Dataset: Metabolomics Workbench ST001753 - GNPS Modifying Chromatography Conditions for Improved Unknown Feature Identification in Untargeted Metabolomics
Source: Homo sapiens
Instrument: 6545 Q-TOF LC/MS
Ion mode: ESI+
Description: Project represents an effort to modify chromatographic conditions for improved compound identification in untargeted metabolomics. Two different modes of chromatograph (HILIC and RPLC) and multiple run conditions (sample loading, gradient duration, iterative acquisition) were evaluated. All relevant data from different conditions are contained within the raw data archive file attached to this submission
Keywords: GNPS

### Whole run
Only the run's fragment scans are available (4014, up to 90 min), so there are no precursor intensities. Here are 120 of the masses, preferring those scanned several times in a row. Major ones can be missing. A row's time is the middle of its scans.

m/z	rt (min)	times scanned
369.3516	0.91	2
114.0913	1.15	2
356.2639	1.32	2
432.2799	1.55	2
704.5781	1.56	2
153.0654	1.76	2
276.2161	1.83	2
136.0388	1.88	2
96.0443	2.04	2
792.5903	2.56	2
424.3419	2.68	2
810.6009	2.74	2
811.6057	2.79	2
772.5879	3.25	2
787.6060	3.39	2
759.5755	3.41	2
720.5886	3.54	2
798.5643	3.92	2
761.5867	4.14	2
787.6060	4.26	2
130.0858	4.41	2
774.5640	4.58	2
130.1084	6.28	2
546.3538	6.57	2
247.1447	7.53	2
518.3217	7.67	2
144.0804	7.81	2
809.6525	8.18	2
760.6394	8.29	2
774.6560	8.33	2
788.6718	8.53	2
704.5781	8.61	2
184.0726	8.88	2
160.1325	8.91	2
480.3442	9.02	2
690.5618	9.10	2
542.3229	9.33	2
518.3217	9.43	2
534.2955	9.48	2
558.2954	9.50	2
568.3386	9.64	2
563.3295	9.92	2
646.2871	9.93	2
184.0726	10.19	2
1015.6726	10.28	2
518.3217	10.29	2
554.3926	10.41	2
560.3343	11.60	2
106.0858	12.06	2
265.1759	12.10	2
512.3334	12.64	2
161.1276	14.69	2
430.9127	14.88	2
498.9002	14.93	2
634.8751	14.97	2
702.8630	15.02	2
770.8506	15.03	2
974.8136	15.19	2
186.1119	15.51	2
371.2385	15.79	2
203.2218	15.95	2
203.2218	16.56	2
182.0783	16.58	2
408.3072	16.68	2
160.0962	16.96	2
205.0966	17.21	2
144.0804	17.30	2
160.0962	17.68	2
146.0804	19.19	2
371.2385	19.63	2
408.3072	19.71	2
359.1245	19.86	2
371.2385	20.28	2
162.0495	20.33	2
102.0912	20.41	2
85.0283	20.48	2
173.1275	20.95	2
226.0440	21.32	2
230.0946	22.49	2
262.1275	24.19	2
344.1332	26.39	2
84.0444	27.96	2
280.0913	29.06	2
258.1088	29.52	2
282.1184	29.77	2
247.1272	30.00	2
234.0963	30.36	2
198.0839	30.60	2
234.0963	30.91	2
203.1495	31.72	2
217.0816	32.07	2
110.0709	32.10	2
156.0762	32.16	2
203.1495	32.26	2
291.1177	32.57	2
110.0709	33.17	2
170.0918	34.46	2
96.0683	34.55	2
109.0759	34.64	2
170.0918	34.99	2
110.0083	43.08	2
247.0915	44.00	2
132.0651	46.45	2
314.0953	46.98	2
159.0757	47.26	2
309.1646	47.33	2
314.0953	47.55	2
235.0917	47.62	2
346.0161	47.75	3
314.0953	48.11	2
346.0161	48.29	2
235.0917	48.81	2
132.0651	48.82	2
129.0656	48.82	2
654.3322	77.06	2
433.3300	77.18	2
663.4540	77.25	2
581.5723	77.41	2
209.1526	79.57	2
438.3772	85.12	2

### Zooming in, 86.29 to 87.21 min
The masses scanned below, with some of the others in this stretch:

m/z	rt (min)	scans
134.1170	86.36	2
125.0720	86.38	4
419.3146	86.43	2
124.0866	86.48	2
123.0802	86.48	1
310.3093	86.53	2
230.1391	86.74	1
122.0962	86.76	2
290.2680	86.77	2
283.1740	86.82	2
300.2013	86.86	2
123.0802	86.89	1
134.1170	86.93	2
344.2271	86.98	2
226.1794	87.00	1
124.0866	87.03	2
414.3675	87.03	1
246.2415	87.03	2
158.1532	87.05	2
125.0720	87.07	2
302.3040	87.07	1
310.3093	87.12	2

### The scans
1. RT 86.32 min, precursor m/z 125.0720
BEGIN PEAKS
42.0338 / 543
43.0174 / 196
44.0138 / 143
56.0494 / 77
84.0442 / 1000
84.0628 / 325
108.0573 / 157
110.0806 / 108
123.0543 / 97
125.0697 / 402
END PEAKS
Ion formula C6H9N2O+; adduct and structure open. (p = 0.91).
Peak assignments: 42.0338 C2H4N+ (loss of C4H5NO); 43.0174 C2H3O+ (loss of C4H6N2); 44.0138 CH2NO+ (loss of C5H7N); 56.0494 C3H6N+ (loss of C3H3NO); 84.0442 C4H6NO+ (loss of C2H3N); 125.0697 precursor

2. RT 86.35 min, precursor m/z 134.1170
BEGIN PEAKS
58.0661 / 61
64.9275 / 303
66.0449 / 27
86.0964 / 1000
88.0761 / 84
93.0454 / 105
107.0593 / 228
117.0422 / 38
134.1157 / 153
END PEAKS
Likely formula C6H15NO2 ([M+H]+, ion C6H16NO2+). (p = 0.94).
Peak assignments: 86.0964 C5H12N+ (loss of CH4O2); 88.0761 C4H10NO+ (loss of C2H6O); 134.1157 precursor

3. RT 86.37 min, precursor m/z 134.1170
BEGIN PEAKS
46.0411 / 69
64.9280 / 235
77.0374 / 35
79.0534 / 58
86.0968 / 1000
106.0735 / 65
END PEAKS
Likely formula C6H15NO2 ([M+H]+, ion C6H16NO2+). (p = 0.94).
Peak assignments: 86.0968 C5H12N+ (loss of CH4O2)

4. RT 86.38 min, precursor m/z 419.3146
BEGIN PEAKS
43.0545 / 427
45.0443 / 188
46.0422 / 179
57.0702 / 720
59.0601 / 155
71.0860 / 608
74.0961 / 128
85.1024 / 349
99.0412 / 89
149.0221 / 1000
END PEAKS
Likely formula C26H42O4 ([M+H]+, ion C26H43O4+). (p = 0.96). Class: Benzene and substituted derivatives.
Peak assignments: 43.0545 C3H7+; 57.0702 C4H9+; 71.0860 C5H11+; 149.0221 C8H5O3+

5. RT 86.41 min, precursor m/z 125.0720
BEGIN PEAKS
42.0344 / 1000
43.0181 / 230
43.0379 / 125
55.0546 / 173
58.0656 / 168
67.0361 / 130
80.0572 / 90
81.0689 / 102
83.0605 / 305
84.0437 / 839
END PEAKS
Ion formula C6H9N2O+; adduct and structure open. (p = 0.91).
Peak assignments: 42.0344 C2H4N+ (loss of C4H5NO); 43.0181 C2H3O+ (loss of C4H6N2); 55.0546 C4H7+ (loss of C2H2N2O); 58.0656 C3H8N+ (loss of C3HNO); 83.0605 C4H7N2+ (loss of C2H2O); 84.0437 C4H6NO+ (loss of C2H3N)

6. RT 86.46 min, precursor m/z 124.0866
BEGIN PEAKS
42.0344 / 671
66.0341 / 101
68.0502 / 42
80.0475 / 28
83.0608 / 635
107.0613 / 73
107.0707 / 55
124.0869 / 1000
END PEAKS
Ion formula C6H10N3+; adduct and structure open. (p = 1.00).
Peak assignments: 42.0344 C2H4N+ (loss of C4H6N2); 66.0341 C4H4N+ (loss of C2H6N2); 68.0502 C4H6N+ (loss of C2H4N2); 83.0608 C4H7N2+ (loss of C2H3N); 124.0869 precursor

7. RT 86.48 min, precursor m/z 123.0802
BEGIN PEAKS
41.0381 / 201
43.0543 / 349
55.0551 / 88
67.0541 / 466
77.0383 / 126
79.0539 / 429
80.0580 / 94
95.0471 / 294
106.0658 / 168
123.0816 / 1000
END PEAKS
Ion formula C8H11O+; adduct and structure open. (p = 0.98).
Peak assignments: 41.0381 C3H5+ (loss of C5H6O); 43.0543 C3H7+ (loss of C5H4O); 55.0551 C4H7+ (loss of C4H4O); 67.0541 C5H7+ (loss of C3H4O); 77.0383 C6H5+ (loss of C2H6O); 79.0539 C6H7+ (loss of C2H4O); 123.0816 precursor

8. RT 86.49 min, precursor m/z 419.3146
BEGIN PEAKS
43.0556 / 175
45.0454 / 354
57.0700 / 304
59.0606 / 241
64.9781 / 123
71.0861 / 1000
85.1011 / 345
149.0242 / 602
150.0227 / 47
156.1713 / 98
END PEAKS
[M+H]+ of C26H42O4; a weak lead is Diisononyl phthalate, CC(C)CCCCCCOC(=O)c1ccccc1C(=O)OCCCCCCC(C)C or something close to it. (p = 0.65). Class: Benzene and substituted derivatives. This scan alone may not settle the call.
Peak assignments: 57.0700 C4H9+; 71.0861 C5H11+; 85.1011 C6H13+

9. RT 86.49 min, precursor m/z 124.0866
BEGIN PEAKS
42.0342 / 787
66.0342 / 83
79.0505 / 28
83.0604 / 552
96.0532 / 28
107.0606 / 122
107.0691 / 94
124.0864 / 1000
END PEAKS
Ion formula C6H10N3+; adduct and structure open. (p = 1.00).
Peak assignments: 42.0342 C2H4N+ (loss of C4H6N2); 66.0342 C4H4N+ (loss of C2H6N2); 83.0604 C4H7N2+ (loss of C2H3N); 107.0606 C6H7N2+ (loss of NH3); 124.0864 precursor

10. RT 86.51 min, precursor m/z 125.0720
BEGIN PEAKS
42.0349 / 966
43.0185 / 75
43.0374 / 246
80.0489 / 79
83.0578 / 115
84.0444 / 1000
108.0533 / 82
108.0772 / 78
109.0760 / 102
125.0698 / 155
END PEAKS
Small ions: 109.0760 C6H9N2+, 84.0444 C4H6NO+, 80.0489 C5H6N+, 43.0185 C2H3O+. No confident formula. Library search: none.

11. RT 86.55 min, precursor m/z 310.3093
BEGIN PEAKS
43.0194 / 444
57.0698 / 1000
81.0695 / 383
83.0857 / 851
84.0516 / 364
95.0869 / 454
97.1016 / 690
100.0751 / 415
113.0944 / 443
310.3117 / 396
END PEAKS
Tentative composition C20H40NO+. (p = 0.88).
Peak assignments: 57.0698 C4H9+; 81.0695 C6H9+; 83.0857 C6H11+; 97.1016 C7H13+; 100.0751 C5H10NO+; 310.3117 precursor

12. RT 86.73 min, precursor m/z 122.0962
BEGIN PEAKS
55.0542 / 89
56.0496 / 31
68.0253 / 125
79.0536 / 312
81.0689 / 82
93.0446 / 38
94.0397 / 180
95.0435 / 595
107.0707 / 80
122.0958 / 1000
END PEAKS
Ion formula C8H12N+; adduct and structure open.

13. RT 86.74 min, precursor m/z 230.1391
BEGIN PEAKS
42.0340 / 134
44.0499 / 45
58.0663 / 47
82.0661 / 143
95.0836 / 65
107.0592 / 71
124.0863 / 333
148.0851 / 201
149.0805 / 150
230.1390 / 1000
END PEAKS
Tentative composition C12H16N5+. The call may need more than this one scan.

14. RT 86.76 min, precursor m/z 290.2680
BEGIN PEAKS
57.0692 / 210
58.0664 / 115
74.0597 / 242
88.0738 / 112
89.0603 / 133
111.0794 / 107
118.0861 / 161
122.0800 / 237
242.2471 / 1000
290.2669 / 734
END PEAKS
Likely formula C16H35NO3 ([M+H]+, ion C16H36NO3+). (p = 0.87).
Chance of each structure for C16H35NO3 [M+H]+: N,N-bis(2-hydroxyethyl)dodecan-1-amine oxide, CCCCCCCCCCCC[N+]([O-])(CCO)CCO, p=0.49; other, p=0.51
Peak assignments: 57.0692 C4H9+; 74.0597 C3H8NO+; 111.0794 C7H11O+; 118.0861 C5H12NO2+; 122.0800 C4H12NO3+; 242.2471 C15H32NO+ (loss of CH4O2); 290.2669 precursor

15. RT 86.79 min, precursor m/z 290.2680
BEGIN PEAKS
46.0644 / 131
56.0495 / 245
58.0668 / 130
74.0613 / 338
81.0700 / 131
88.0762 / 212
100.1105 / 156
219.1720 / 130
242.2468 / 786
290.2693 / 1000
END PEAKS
Likely formula C16H35NO3 ([M+H]+, ion C16H36NO3+). (p = 0.74).
Chance of each structure for C16H32O3 [M+NH4]+: 16-hydroxypalmitic acid, O=C(O)CCCCCCCCCCCCCCCO, p=0.09; hydroxyhexadecanoate, CCCCCCCCCCCCCCC(O)C(=O)O, p=0.03; other, p=0.88
Peak assignments: 46.0644 C2H8N+; 56.0495 C3H6N+; 81.0700 C6H9+; 88.0762 C4H10NO+; 242.2468 C15H32NO+ (loss of CH4O2); 290.2693 precursor

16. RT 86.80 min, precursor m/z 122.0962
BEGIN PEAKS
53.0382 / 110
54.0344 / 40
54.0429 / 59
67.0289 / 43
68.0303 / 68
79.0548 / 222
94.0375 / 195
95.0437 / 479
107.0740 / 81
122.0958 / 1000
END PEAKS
Ion formula C8H12N+; adduct and structure open.

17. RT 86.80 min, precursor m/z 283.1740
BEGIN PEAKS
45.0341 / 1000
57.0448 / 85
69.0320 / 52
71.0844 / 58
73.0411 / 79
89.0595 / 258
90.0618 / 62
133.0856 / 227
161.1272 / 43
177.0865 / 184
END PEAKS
[M+H]+ of C12H26O7; best candidate, uncertain: Hexaethylene glycol, OCCOCCOCCOCCOCCOCCO. Another ion of the same compound would help confirm this. (p = 0.52).
Peak assignments: 45.0341 C2H5O+; 89.0595 C4H9O2+; 133.0856 C6H13O3+

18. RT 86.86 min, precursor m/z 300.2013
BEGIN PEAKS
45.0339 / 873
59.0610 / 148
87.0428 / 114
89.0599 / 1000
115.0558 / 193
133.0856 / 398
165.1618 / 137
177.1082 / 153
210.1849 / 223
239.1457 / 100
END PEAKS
Likely Hexaethylene glycol, OCCOCCOCCOCCOCCOCCO (C12H26O7, [M+NH4]+). (p = 0.86).
Chance of each structure for C12H26O7 [M+NH4]+: Hexaethylene glycol, OCCOCCOCCOCCOCCOCCO, p=0.86; other, p=0.14
Peak assignments: 45.0339 C2H5O+; 89.0599 C4H9O2+ (piece *CCOCCO); 133.0856 C6H13O3+ (piece *CCOCCOCCO)

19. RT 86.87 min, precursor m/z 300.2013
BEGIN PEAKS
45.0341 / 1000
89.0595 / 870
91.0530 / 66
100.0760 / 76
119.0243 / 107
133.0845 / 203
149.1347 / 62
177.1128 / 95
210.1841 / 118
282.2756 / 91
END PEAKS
Likely Hexaethylene glycol, OCCOCCOCCOCCOCCOCCO (C12H26O7, [M+NH4]+). (p = 0.88).
Chance of each structure for C12H26O7 [M+NH4]+: Hexaethylene glycol, OCCOCCOCCOCCOCCOCCO, p=0.88; other, p=0.12
Peak assignments: 45.0341 C2H5O+; 89.0595 C4H9O2+ (piece *CCOCCO)

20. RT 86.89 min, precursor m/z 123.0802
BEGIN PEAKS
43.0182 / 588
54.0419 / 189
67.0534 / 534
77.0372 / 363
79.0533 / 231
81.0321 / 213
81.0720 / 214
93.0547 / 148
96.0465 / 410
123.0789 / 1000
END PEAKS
Tentative composition C8H11O+.

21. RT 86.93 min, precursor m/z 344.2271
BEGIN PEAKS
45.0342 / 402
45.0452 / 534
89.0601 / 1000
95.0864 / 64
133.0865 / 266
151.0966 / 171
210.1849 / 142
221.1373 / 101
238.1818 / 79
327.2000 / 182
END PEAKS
C14H30O8, seen as [M+NH4]+; assigned to heptaethylene glycol, OCCOCCOCCOCCOCCOCCOCCO. (p = 0.94). Class: Organooxygen compounds.
Chance of each structure for C14H30O8 [M+NH4]+: heptaethylene glycol, OCCOCCOCCOCCOCCOCCOCCO, p=0.94; other, p=0.06
Peak assignments: 45.0342 C2H5O+; 89.0601 C4H9O2+ (piece *CCOCCO); 133.0865 C6H13O3+ (piece *CCOCCOCCO); 151.0966 C6H15O4+ (piece *OCCOCCOCCO); 210.1849 C13H24NO+; 327.2000 C14H31O8+ (loss of NH3)

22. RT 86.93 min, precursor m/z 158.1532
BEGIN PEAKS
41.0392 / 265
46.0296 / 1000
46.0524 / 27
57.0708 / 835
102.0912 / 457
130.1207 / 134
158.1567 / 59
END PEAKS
Likely formula C9H19NO ([M+H]+, ion C9H20NO+). (p = 0.99). Class: Carboxylic acids and derivatives.
Peak assignments: 41.0392 C3H5+; 46.0296 CH4NO+; 102.0912 C5H12NO+ (loss of C4H8)

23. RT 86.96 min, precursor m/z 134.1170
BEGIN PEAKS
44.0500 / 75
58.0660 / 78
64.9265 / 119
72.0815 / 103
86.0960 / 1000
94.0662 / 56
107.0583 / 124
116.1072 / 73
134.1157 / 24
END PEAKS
Likely formula C6H15NO2 ([M+H]+, ion C6H16NO2+). (p = 0.94).
Peak assignments: 44.0500 C2H6N+ (loss of C4H10O2); 58.0660 C3H8N+ (loss of C3H8O2); 72.0815 C4H10N+ (loss of C2H6O2); 86.0960 C5H12N+ (loss of CH4O2); 116.1072 C6H14NO+ (loss of H2O); 134.1157 precursor

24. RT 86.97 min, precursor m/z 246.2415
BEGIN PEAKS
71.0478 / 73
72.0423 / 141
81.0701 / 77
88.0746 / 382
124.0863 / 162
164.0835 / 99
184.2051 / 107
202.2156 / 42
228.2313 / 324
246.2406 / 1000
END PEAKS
Likely formula C14H31NO2 ([M+H]+, ion C14H32NO2+). (p = 0.70).
Peak assignments: 81.0701 C6H9+; 88.0746 C4H10NO+; 184.2051 C12H26N+ (loss of C2H6O2); 202.2156 C12H28NO+ (loss of C2H4O); 228.2313 C14H30NO+ (loss of H2O); 246.2406 precursor

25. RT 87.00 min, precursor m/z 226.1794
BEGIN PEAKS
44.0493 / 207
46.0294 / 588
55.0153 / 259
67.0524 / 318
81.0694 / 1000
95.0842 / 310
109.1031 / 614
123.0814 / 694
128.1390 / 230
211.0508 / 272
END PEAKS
Ion formula C13H24NO2+; adduct and structure open.

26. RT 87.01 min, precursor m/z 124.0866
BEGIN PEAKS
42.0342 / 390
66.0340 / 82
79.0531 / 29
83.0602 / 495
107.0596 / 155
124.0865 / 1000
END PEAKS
Ion formula C6H10N3+; adduct and structure open. (p = 1.00).
Peak assignments: 42.0342 C2H4N+ (loss of C4H6N2); 66.0340 C4H4N+ (loss of C2H6N2); 83.0602 C4H7N2+ (loss of C2H3N); 107.0596 C6H7N2+ (loss of NH3); 124.0865 precursor

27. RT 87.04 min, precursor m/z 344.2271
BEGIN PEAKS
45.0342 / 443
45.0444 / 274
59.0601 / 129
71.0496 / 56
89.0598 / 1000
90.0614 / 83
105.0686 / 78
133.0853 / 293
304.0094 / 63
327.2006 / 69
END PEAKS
Small ions: 89.0598 C4H9O2+, 71.0496 C4H7O+, 59.0601 C2H7N2+, 45.0342 C2H5O+. Candidate ion formulas, none certain: C15H30N5O4+, score 0.34. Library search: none.

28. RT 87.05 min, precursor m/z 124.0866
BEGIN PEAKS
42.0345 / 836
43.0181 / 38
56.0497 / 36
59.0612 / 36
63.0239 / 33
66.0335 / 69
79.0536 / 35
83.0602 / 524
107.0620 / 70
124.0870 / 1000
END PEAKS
Ion formula C6H10N3+; adduct and structure open. (p = 1.00).
Peak assignments: 42.0345 C2H4N+ (loss of C4H6N2); 56.0497 C3H6N+ (loss of C3H4N2); 59.0612 C2H7N2+ (loss of C4H3N); 66.0335 C4H4N+ (loss of C2H6N2); 83.0602 C4H7N2+ (loss of C2H3N); 124.0870 precursor

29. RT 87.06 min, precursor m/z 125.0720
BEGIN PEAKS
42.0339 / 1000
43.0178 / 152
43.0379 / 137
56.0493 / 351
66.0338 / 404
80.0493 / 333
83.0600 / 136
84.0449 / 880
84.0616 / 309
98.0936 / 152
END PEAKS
Ion formula C6H9N2O+; adduct and structure open. (p = 0.91).
Peak assignments: 42.0339 C2H4N+ (loss of C4H5NO); 43.0178 C2H3O+ (loss of C4H6N2); 56.0493 C3H6N+ (loss of C3H3NO); 66.0338 C4H4N+ (loss of C2H5NO); 80.0493 C5H6N+ (loss of CH3NO); 83.0600 C4H7N2+ (loss of C2H2O); 84.0449 C4H6NO+ (loss of C2H3N)

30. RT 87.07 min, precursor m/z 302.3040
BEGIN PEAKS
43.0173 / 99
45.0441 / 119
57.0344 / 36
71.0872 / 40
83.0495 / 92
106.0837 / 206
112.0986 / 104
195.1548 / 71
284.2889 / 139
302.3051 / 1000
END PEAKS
Ion formula C18H40NO2+; adduct and structure open.

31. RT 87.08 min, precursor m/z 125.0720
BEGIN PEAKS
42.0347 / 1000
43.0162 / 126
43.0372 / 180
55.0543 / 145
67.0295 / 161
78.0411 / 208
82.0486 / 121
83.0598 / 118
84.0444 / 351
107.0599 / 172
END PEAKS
Ion formula C6H9N2O+; adduct and structure open. (p = 0.91).
Peak assignments: 42.0347 C2H4N+ (loss of C4H5NO); 55.0543 C4H7+ (loss of C2H2N2O); 67.0295 C3H3N2+ (loss of C3H6O); 83.0598 C4H7N2+ (loss of C2H2O); 84.0444 C4H6NO+ (loss of C2H3N); 107.0599 C6H7N2+ (loss of H2O)

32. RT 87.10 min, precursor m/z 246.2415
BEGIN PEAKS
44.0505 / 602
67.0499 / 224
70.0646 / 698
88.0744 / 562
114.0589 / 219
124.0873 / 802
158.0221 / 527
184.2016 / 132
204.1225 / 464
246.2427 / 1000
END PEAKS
Tentative composition C14H32NO2+.

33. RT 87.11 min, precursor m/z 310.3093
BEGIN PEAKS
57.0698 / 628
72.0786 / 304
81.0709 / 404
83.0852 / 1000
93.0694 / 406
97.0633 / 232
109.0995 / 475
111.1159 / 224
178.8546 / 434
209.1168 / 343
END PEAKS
Tentatively the lipid FA 20:1 amide (C20H39NO, [M+H]+).

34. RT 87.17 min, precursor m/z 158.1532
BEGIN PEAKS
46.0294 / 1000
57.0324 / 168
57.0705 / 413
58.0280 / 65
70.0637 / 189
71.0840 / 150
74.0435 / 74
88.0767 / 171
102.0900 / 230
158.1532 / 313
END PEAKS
Likely formula C9H19NO ([M+H]+, ion C9H20NO+). (p = 0.94).
Peak assignments: 46.0294 CH4NO+; 57.0324 C3H5O+; 57.0705 C4H9+; 58.0280 C2H4NO+; 158.1532 precursor

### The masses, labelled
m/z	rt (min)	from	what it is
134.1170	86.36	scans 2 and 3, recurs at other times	probably C6H15NO2 [M+H]+ (perhaps background, or a peak's tail)
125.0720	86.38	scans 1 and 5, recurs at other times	C6H9N2O+ (perhaps background, or a peak's tail)
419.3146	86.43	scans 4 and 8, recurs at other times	tentatively Diisononyl phthalate or an isomer, C26H42O4 [M+H]+, usually a lab contaminant (perhaps background, or a peak's tail)
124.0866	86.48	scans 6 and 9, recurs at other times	C6H10N3+ (perhaps background, or a peak's tail)
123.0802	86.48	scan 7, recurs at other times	C8H11O+ (perhaps background, or a peak's tail)
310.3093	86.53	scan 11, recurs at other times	tentatively C20H40NO+ (perhaps background, or a peak's tail)
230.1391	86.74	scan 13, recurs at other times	tentatively C12H16N5+ (perhaps background, or a peak's tail)
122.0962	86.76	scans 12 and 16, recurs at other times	probably C8H12N+ (perhaps background, or a peak's tail)
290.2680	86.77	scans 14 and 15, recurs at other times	probably C16H35NO3 [M+H]+ (perhaps background, or a peak's tail)
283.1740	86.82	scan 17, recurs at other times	tentatively Hexaethylene glycol, C12H26O7 [M+H]+, usually a lab contaminant (perhaps background, or a peak's tail)
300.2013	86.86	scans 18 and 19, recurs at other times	likely Hexaethylene glycol, C12H26O7 [M+NH4]+, usually a lab contaminant (perhaps background, or a peak's tail)
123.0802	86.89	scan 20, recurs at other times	tentatively C8H11O+ (perhaps background, or a peak's tail)
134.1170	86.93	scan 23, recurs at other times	probably C6H15NO2 [M+H]+ (perhaps background, or a peak's tail)
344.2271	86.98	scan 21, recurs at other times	heptaethylene glycol, C14H30O8 [M+NH4]+, usually a lab contaminant (perhaps background, or a peak's tail)
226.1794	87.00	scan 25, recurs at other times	probably C13H24NO2+ (perhaps background, or a peak's tail)
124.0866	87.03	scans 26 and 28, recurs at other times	C6H10N3+ (perhaps background, or a peak's tail)
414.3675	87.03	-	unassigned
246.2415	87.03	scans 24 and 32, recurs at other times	probably C14H31NO2 [M+H]+ (perhaps background, or a peak's tail)
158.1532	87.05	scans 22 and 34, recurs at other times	probably C9H19NO [M+H]+ (perhaps background, or a peak's tail)
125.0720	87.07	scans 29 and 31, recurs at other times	C6H9N2O+ (perhaps background, or a peak's tail)
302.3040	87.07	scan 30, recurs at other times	probably C18H40NO2+ (perhaps background, or a peak's tail)
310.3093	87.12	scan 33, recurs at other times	tentatively FA 20:1 amide, C20H39NO [M+H]+ (perhaps background, or a peak's tail)